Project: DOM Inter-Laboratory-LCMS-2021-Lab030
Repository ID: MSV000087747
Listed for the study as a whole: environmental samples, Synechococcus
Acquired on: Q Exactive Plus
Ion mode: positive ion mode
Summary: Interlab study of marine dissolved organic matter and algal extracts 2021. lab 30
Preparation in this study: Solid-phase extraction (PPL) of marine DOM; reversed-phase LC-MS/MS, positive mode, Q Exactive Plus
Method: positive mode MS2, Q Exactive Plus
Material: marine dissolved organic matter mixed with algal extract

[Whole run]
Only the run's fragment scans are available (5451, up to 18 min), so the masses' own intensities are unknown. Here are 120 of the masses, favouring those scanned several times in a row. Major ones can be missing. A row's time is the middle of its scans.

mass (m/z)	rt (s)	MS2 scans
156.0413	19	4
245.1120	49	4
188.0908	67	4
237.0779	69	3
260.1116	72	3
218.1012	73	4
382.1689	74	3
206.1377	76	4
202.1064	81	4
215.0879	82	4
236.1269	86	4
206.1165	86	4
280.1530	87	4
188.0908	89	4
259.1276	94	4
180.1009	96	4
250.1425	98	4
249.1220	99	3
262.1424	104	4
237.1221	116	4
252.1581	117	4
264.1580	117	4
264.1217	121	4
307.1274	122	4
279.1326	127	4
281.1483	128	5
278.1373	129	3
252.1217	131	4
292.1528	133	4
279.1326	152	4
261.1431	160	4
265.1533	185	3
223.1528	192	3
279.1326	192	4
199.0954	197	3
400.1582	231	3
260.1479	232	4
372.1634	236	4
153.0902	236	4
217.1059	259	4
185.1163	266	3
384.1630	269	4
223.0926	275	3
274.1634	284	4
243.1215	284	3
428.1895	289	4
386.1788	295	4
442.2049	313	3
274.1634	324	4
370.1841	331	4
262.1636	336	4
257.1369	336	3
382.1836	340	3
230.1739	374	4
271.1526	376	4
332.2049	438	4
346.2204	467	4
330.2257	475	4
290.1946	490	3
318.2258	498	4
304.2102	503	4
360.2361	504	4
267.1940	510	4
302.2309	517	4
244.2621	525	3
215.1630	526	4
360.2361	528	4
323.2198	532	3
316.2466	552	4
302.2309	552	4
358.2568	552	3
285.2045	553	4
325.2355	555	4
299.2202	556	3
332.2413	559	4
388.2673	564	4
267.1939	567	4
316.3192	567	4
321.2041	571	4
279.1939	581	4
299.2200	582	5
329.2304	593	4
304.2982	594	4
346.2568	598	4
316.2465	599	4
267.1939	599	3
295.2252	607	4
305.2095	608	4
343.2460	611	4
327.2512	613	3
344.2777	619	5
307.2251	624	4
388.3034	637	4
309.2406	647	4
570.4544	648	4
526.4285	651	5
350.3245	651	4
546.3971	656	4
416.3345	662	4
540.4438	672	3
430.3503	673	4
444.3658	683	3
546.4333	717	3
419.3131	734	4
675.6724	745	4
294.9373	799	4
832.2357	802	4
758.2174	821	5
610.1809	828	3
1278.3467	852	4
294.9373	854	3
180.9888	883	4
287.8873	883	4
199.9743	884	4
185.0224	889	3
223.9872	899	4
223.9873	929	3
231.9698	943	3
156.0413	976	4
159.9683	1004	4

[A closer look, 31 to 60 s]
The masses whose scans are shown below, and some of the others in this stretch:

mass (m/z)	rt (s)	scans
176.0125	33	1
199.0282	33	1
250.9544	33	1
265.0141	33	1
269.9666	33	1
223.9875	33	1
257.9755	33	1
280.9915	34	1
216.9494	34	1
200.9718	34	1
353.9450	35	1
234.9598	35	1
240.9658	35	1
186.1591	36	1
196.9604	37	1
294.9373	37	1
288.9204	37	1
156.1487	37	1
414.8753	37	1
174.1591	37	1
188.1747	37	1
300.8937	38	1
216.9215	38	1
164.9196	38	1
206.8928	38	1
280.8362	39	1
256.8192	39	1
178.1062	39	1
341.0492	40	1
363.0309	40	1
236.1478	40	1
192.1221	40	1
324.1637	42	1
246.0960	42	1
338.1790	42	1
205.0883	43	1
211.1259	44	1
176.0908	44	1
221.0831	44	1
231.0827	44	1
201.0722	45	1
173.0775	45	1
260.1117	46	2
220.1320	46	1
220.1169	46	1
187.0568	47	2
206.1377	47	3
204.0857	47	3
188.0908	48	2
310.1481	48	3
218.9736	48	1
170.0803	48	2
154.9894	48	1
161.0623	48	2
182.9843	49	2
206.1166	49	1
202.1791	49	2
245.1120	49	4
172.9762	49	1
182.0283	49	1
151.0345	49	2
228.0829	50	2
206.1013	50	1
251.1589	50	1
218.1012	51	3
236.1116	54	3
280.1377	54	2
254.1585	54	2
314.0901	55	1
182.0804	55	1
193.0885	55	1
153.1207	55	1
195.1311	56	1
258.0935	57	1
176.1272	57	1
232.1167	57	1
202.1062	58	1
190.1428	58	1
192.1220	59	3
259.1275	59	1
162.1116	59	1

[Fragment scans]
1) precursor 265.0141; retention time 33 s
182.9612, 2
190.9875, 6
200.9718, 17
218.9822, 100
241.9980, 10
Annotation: Reads as metal adduct ion. (p = 0.66)

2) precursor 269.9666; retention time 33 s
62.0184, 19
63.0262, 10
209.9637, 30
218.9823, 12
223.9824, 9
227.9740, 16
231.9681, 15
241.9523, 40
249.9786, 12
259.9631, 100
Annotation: Reads as inorganic or metal-containing ion. (p = 0.80)

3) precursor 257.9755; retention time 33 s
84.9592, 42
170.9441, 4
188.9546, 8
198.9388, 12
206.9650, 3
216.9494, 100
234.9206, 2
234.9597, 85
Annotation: Reads as inorganic or metal-containing ion. (p = 0.80)

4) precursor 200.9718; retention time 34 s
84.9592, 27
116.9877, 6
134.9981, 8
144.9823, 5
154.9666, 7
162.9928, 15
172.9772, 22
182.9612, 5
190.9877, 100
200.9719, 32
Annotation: Probably not a sample metabolite as such: calcium adduct ion, CaC8H3NO3+. (p = 0.93)

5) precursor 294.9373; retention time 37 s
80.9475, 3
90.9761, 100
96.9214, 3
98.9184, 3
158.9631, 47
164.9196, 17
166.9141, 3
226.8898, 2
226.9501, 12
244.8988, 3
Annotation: Reads as salt cluster ion. (p = 0.80)

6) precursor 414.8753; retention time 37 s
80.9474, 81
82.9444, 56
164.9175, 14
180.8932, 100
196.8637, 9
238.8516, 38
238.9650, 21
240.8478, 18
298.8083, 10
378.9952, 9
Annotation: Reads as inorganic or metal-containing ion. (p = 0.80)

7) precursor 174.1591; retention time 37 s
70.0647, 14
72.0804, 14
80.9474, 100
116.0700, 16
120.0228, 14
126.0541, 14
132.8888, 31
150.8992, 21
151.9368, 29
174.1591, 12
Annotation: Tentative composition C8H20N3O+. Some main peaks are unassigned, so the spectrum may be mixed.

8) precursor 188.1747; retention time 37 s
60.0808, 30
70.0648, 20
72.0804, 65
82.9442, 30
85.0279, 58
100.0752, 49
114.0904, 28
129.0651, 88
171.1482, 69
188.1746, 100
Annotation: Ion C9H22N3O+, likely [M+H]+ of C9H21N3O; structure open. (p = 0.99).
Peak assignments:
60.0808: C3H10N+ (loss of C6H12N2O)
70.0648: C4H8N+ (loss of C5H14N2O)
72.0804: C4H10N+ (loss of C5H12N2O)
100.0752: C5H10NO+ (loss of C4H12N2)
114.0904: C6H12NO+ (loss of C3H10N2)
171.1482: C9H19N2O+ (loss of NH3)
188.1746: C9H22N3O+ precursor
Chance of each structure for C9H21N3O [M+H]+:
N1-Acetylspermidine, CC(=O)NCCCNCCCCN 0.17
N8-Acetylspermidine, CC(=O)NCCCCNCCCN 0.07
something else 0.76

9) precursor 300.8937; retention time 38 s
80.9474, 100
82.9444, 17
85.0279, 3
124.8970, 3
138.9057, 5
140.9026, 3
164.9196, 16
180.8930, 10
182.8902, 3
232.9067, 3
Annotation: Reads as inorganic or metal-containing ion. (p = 0.80)

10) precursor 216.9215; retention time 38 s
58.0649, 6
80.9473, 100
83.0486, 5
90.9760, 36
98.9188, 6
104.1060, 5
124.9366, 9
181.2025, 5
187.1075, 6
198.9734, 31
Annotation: Reads as inorganic or metal-containing ion. (p = 0.80)

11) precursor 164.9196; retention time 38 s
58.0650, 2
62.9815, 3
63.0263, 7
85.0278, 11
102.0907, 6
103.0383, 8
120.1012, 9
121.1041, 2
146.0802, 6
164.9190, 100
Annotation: No confident match or formula.

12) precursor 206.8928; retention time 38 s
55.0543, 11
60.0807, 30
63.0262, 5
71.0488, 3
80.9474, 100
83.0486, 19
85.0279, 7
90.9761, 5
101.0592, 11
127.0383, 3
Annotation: Probably not a sample metabolite as such: salt cluster ion, CHO2Cl2Na4+. (p = 0.92)

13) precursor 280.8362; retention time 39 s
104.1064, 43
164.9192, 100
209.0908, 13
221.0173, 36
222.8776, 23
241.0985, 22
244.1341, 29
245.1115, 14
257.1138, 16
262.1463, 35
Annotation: No confident match or formula.

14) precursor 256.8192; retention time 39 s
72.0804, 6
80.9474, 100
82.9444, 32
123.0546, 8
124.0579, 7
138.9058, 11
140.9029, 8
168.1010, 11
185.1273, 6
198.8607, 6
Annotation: Reads as inorganic or metal-containing ion. (p = 0.80)

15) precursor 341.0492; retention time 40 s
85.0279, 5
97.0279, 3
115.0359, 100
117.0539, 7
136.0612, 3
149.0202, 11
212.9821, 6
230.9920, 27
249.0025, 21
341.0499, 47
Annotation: Tentatively O=S(=O)(O)CC1OC(OCC(O)CO)C(O)C(O)C1O or a related isomer (C9H18O10S, [M+Na]+). (p = 0.70). Class: Glycerolipids.
Peak assignments:
85.0279: C4H5O2+
115.0359: C3H8NaO3+
117.0539: C5H9O3+
249.0025: C6H10NaO7S+ (loss of C3H8O3)
341.0499: C9H18NaO10S+ precursor

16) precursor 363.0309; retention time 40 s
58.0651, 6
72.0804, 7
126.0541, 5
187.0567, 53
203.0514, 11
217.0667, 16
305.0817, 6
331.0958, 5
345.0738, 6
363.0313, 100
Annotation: Elutes with scan 15, and together they fit one molecule, C9H18O10S, as [M+Na]+ there and [M+2Na-H]+ here. Going by this scan only: By mass alone: 126.0541 C6H8NO2+, 72.0804 C4H10N+, 58.0651 C3H8N+. Candidate ion formulas, none certain: C14H17Cl2N2O3S+, score 0.24.

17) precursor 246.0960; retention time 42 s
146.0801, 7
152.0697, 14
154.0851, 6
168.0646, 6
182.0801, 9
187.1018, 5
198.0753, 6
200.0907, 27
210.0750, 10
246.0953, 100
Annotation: Tentatively Mycosporine glycine, COC1=C(NCC(=O)O)CC(O)(CO)CC1=O (C10H15NO6, [M+H]+). (p = 0.51). Class: Carboxylic acids and derivatives.
Peak assignments:
146.0801: C6H12NO3+ (loss of C4H4O3)
152.0697: C8H10NO2+ (loss of C2H6O4)
154.0851: C8H12NO2+ (loss of C2H4O4)
168.0646: C8H10NO3+ (loss of C2H6O3)
182.0801: C9H12NO3+ (loss of CH2O2 + H2O)
198.0753: C9H12NO4+ (loss of CH4O2)
200.0907: C9H14NO4+ (loss of CH2O2)
210.0750: C10H12NO4+ (loss of 2 H2O)
246.0953: C10H16NO6+ precursor
Chance of each structure for C10H15NO6 [M+H]+:
Mycosporine glycine, COC1=C(NCC(=O)O)CC(O)(CO)CC1=O 0.51
something else 0.49

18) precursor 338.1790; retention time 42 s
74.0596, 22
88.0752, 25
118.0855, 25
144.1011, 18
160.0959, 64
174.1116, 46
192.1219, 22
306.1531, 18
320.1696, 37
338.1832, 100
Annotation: Losses from the precursor: H2O to 320.1696, CH4O to 306.1531, C6H10O4 to 192.1219. By mass alone: 174.1116 C8H16NO3+, 160.0959 C7H14NO3+, 144.1011 C7H14NO2+, 118.0855 C5H12NO2+, 88.0752 C4H10NO+, 74.0596 C3H8NO+.

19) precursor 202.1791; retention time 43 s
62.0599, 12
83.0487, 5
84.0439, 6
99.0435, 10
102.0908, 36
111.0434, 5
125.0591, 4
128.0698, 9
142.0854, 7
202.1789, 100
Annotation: Ion C11H24NO2+, likely [M+H]+ of C11H23NO2; structure open. (p = 0.72).
Peak assignments:
62.0599: C2H8NO+ (loss of C9H16O)
83.0487: C5H7O+
84.0439: C4H6NO+
99.0435: C5H7O2+
102.0908: C5H12NO+ (loss of C6H12O)
202.1789: C11H24NO2+ precursor
Chance of each structure for C11H23NO2 [M+H]+:
4-Hydroxy-1-(2-hydroxyethyl)-2,2,6,6-tetramethylpiperidine, CC1(C)CC(O)CC(C)(C)N1CCO 0.13
something else 0.87

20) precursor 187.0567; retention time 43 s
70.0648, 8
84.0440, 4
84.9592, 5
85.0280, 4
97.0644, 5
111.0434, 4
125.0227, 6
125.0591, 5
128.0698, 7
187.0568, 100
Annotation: By mass alone: 84.0440 C4H6NO+. Possible markers: 84.0440 (glutamate or glutamine fragment).

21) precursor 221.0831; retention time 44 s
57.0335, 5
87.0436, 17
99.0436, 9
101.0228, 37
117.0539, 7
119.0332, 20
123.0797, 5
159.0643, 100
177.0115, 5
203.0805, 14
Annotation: Ion C9H17O4S+, likely [M]+ of C9H17O4S; structure open. (p = 0.77).
Peak assignments:
57.0335: C3H5O+ (loss of C6H12O3S)
87.0436: C4H7O2+ (loss of C5H10O2S)
99.0436: C5H7O2+ (loss of C4H10O2S)
101.0228: C4H5O3+ (loss of C5H12OS)
117.0539: C5H9O3+ (loss of C4H8OS)
119.0332: C4H7O4+ (loss of C5H10S)
123.0797: C8H11O+
159.0643: C7H11O4+ (loss of C2H6S)
Chance of each structure for C9H17O4S [M]+:
COC(=O)CC(=O)OCCC[S+](C)C (in silico) 0.12
something else 0.88

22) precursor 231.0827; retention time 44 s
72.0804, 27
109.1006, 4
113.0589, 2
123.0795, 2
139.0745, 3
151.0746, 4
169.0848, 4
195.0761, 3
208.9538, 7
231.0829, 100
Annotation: Tentative composition C8H16NaO6+.

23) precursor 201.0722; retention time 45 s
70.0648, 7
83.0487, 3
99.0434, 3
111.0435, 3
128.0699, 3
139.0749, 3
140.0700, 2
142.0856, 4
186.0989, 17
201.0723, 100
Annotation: By mass alone: 128.0699 C6H10NO2+.

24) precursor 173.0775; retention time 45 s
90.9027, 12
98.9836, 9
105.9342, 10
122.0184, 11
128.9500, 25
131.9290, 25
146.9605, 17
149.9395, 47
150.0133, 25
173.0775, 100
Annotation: Tentative composition C6H14NaO4+. Some main peaks are unassigned, so the spectrum may be mixed.

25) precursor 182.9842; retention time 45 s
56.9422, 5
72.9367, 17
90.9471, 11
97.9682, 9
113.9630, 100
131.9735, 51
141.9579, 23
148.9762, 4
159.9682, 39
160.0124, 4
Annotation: Reads as inorganic or metal-containing ion. (p = 0.80)

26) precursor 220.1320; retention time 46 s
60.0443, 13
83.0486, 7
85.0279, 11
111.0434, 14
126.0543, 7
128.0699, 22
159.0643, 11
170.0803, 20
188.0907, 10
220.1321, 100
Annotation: Tentative composition C13H18NO2+. (p = 0.90).
Peak assignments:
60.0443: C2H6NO+ (loss of C11H12O)
83.0486: C5H7O+ (loss of C8H11NO)
85.0279: C4H5O2+ (loss of C9H13N)
111.0434: C6H7O2+ (loss of C7H11N)
126.0543: C6H8NO2+ (loss of C7H10)
128.0699: C6H10NO2+ (loss of C7H8)
220.1321: C13H18NO2+ precursor

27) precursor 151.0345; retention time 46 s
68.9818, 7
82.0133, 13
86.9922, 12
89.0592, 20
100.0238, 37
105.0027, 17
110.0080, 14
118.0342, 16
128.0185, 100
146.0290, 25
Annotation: Probably not a sample metabolite as such: magnesium adduct ion, MgC5H7N2O2+. (p = 0.79)

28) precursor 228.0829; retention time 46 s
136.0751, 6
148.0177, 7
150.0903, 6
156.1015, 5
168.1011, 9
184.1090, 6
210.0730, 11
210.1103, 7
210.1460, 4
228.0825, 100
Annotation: Ion C8H15NNaO5+, likely [M+Na]+ of C8H15NO5; structure open. Another ion of the same compound would help confirm this. (p = 0.88).
Peak assignments:
136.0751: C8H10NO+
210.0730: C8H13NNaO4+ (loss of H2O)
228.0825: C8H15NNaO5+ precursor

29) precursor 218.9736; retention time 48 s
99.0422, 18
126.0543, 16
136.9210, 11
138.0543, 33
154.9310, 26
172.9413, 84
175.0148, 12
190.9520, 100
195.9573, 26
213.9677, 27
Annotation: Not annotated.

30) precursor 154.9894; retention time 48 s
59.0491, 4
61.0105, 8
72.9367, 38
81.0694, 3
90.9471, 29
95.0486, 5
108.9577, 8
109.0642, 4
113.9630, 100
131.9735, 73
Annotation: Reads as inorganic or metal-containing ion. (p = 0.80)

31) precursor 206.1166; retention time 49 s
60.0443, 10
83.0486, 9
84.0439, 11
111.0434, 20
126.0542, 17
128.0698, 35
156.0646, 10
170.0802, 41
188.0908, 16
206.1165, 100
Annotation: Composition C12H16NO2+; not identified further. (p = 0.97).
Peak assignments:
60.0443: C2H6NO+ (loss of C10H10O)
83.0486: C5H7O+ (loss of C7H9NO)
84.0439: C4H6NO+ (loss of C8H10O)
111.0434: C6H7O2+ (loss of C6H9N)
126.0542: C6H8NO2+ (loss of C6H8)
128.0698: C6H10NO2+ (loss of C6H6)
206.1165: C12H16NO2+ precursor

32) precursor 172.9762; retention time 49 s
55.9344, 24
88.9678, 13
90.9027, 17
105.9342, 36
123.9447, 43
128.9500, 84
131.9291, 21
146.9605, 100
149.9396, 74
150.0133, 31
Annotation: Reads as inorganic or metal-containing ion. (p = 0.80)

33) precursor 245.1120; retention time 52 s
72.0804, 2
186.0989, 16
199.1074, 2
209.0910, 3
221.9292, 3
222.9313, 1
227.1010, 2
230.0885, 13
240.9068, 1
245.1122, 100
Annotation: [M+H]+ of C10H16N2O5, probably Palythine, COC1=C(NCC(=O)O)CC(O)(CO)CC1=N. (p = 0.76). Class: Carboxylic acids and derivatives.
Peak assignments:
72.0804: C4H10N+ (loss of C6H7NO5)
199.1074: C9H15N2O3+ (loss of CH2O2)
209.0910: C10H13N2O3+ (loss of 2 H2O)
227.1010: C10H15N2O4+ (loss of H2O)
230.0885: C9H14N2O5+•
245.1122: C10H17N2O5+ precursor
Chance of each structure for C10H16N2O5 [M+H]+:
Palythine, COC1=C(NCC(=O)O)CC(O)(CO)CC1=N 0.76
something else 0.24

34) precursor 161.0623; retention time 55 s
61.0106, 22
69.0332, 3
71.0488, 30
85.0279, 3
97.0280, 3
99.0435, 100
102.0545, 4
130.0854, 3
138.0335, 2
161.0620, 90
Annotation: Tentative composition C7H13O2S+. (p = 0.84).
Peak assignments:
61.0106: C2H5S+ (loss of C5H8O2)
71.0488: C4H7O+ (loss of C3H6OS)
99.0435: C5H7O2+ (loss of C2H6S)
161.0620: C7H13O2S+ precursor
Chance of each structure for C7H13O2S [M]+:
[(E)-4-methoxy-4-oxobut-2-enyl]-dimethylsulfanium, COC(=O)C=CC[S+](C)C 0.10
C=C(C[S+](C)C)C(=O)OC (in silico) 0.05
CC(=O)C(=O)CC[S+](C)C (in silico) 0.04
something else 0.81

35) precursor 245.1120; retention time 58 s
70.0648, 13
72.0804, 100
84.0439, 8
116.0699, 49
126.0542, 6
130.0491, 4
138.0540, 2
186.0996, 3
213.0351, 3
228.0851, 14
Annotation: Tentatively gamma-Glutamylproline, NC(CCC(=O)N1CCCC1C(=O)O)C(=O)O (C10H16N2O5, [M+H]+). (p = 0.51). Class: Carboxylic acids and derivatives.
Peak assignments:
70.0648: C4H8N+ (loss of C6H9NO5)
72.0804: C4H10N+ (loss of C6H7NO5)
84.0439: C4H6NO+ (loss of C6H11NO4)
116.0699: C5H10NO2+ (loss of C5H7NO3)
126.0542: C6H8NO2+ (loss of C4H9NO3)
228.0851: C10H14NO5+ (loss of NH3)
Chance of each structure for C10H16N2O5 [M+H]+:
gamma-Glutamylproline, NC(CCC(=O)N1CCCC1C(=O)O)C(=O)O 0.51
Glu-Pro, NC(CCC(=O)O)C(=O)N1CCCC1C(=O)O 0.07
something else 0.42

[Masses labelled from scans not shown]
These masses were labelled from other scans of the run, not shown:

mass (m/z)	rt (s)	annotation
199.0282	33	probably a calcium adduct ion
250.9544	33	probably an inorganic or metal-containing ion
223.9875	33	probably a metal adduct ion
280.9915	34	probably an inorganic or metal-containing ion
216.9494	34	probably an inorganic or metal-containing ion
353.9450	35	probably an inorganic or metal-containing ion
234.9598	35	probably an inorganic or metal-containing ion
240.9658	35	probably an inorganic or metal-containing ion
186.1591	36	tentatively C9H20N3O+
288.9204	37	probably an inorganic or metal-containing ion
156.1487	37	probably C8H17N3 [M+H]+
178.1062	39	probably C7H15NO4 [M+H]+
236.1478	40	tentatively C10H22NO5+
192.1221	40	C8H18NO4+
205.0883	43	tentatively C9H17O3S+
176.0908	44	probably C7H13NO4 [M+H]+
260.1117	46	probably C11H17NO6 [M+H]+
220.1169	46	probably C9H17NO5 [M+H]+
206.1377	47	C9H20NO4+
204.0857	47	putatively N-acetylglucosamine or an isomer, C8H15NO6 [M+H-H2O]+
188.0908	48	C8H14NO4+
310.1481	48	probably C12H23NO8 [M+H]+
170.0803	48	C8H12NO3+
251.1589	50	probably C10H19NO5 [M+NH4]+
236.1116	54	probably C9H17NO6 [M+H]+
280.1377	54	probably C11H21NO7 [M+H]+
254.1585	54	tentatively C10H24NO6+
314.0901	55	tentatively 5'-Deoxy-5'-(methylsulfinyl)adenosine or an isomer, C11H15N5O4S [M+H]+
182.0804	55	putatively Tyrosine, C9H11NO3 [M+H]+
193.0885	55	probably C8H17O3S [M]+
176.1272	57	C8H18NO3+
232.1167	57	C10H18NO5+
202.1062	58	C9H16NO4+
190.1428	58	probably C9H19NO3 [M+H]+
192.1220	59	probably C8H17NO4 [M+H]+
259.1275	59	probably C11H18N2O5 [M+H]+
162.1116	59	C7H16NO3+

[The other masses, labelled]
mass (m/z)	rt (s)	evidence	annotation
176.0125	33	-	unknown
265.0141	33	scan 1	probably a metal adduct ion
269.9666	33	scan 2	probably an inorganic or metal-containing ion
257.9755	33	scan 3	probably an inorganic or metal-containing ion
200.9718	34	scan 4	probably a calcium adduct ion
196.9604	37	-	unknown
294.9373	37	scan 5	probably a salt cluster ion
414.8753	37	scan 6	probably an inorganic or metal-containing ion
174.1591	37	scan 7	tentatively C8H20N3O+ (the spectrum may be mixed)
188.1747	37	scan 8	probably C9H21N3O [M+H]+
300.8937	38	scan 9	probably an inorganic or metal-containing ion
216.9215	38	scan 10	probably an inorganic or metal-containing ion
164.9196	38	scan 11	unknown
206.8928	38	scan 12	probably a salt cluster ion
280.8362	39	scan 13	unknown
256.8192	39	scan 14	probably an inorganic or metal-containing ion
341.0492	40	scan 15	tentatively O=S(=O)(O)CC1OC(OCC(O)CO)C(O)C(O)C1O or an isomer, C9H18O10S [M+Na]+
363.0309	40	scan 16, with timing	probably [M+2Na-H]+ of the molecule that gives 341.0492 (tentatively O=S(=O)(O)CC1OC(OCC(O)CO)C(O)C(O)C1O or an isomer)
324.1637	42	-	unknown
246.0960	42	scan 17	tentatively Mycosporine glycine, C10H15NO6 [M+H]+
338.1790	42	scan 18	unknown
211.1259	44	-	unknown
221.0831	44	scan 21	probably C9H17O4S [M]+
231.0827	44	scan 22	tentatively C8H16NaO6+
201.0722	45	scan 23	unknown
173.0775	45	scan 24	tentatively C6H14NaO4+ (the spectrum may be mixed)
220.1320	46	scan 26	tentatively C13H18NO2+
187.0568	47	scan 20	unknown
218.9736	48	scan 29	unknown
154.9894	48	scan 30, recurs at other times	probably an inorganic or metal-containing ion (perhaps background, or a peak's tail)
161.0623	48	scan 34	tentatively C7H13O2S+
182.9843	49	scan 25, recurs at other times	probably an inorganic or metal-containing ion (perhaps background, or a peak's tail)
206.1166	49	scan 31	C12H16NO2+
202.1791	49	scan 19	probably C11H23NO2 [M+H]+
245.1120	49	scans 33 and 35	likely Palythine, C10H16N2O5 [M+H]+
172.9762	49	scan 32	probably an inorganic or metal-containing ion
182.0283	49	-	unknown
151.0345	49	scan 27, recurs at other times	probably a magnesium adduct ion (perhaps background, or a peak's tail)
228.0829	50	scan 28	probably C8H15NO5 [M+Na]+
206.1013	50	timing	probably [M+H]+ of the molecule that gives 228.0829 (C8H15NO5)
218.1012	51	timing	probably [M+H-H2O]+ of the molecule that gives 236.1116 (C9H17NO6)
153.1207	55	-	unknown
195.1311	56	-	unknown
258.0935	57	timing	probably [M+Na]+ of the molecule that gives 236.1116 (C9H17NO6)

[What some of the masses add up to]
- At 40 s, 2 masses probably come from one molecule, tentatively O=S(=O)(O)CC1OC(OCC(O)CO)C(O)C(O)C1O or an isomer (C9H18O10S): 341.0492 [M+Na]+ and 363.0309 [M+2Na-H]+.
- At 50 s, 2 masses probably come from one molecule, C8H15NO5: 228.0829 [M+Na]+ and 206.1013 [M+H]+.
- At 54 s, 3 masses probably come from one molecule, C9H17NO6: 236.1116 [M+H]+, 258.0935 [M+Na]+ and 218.1012 [M+H-H2O]+.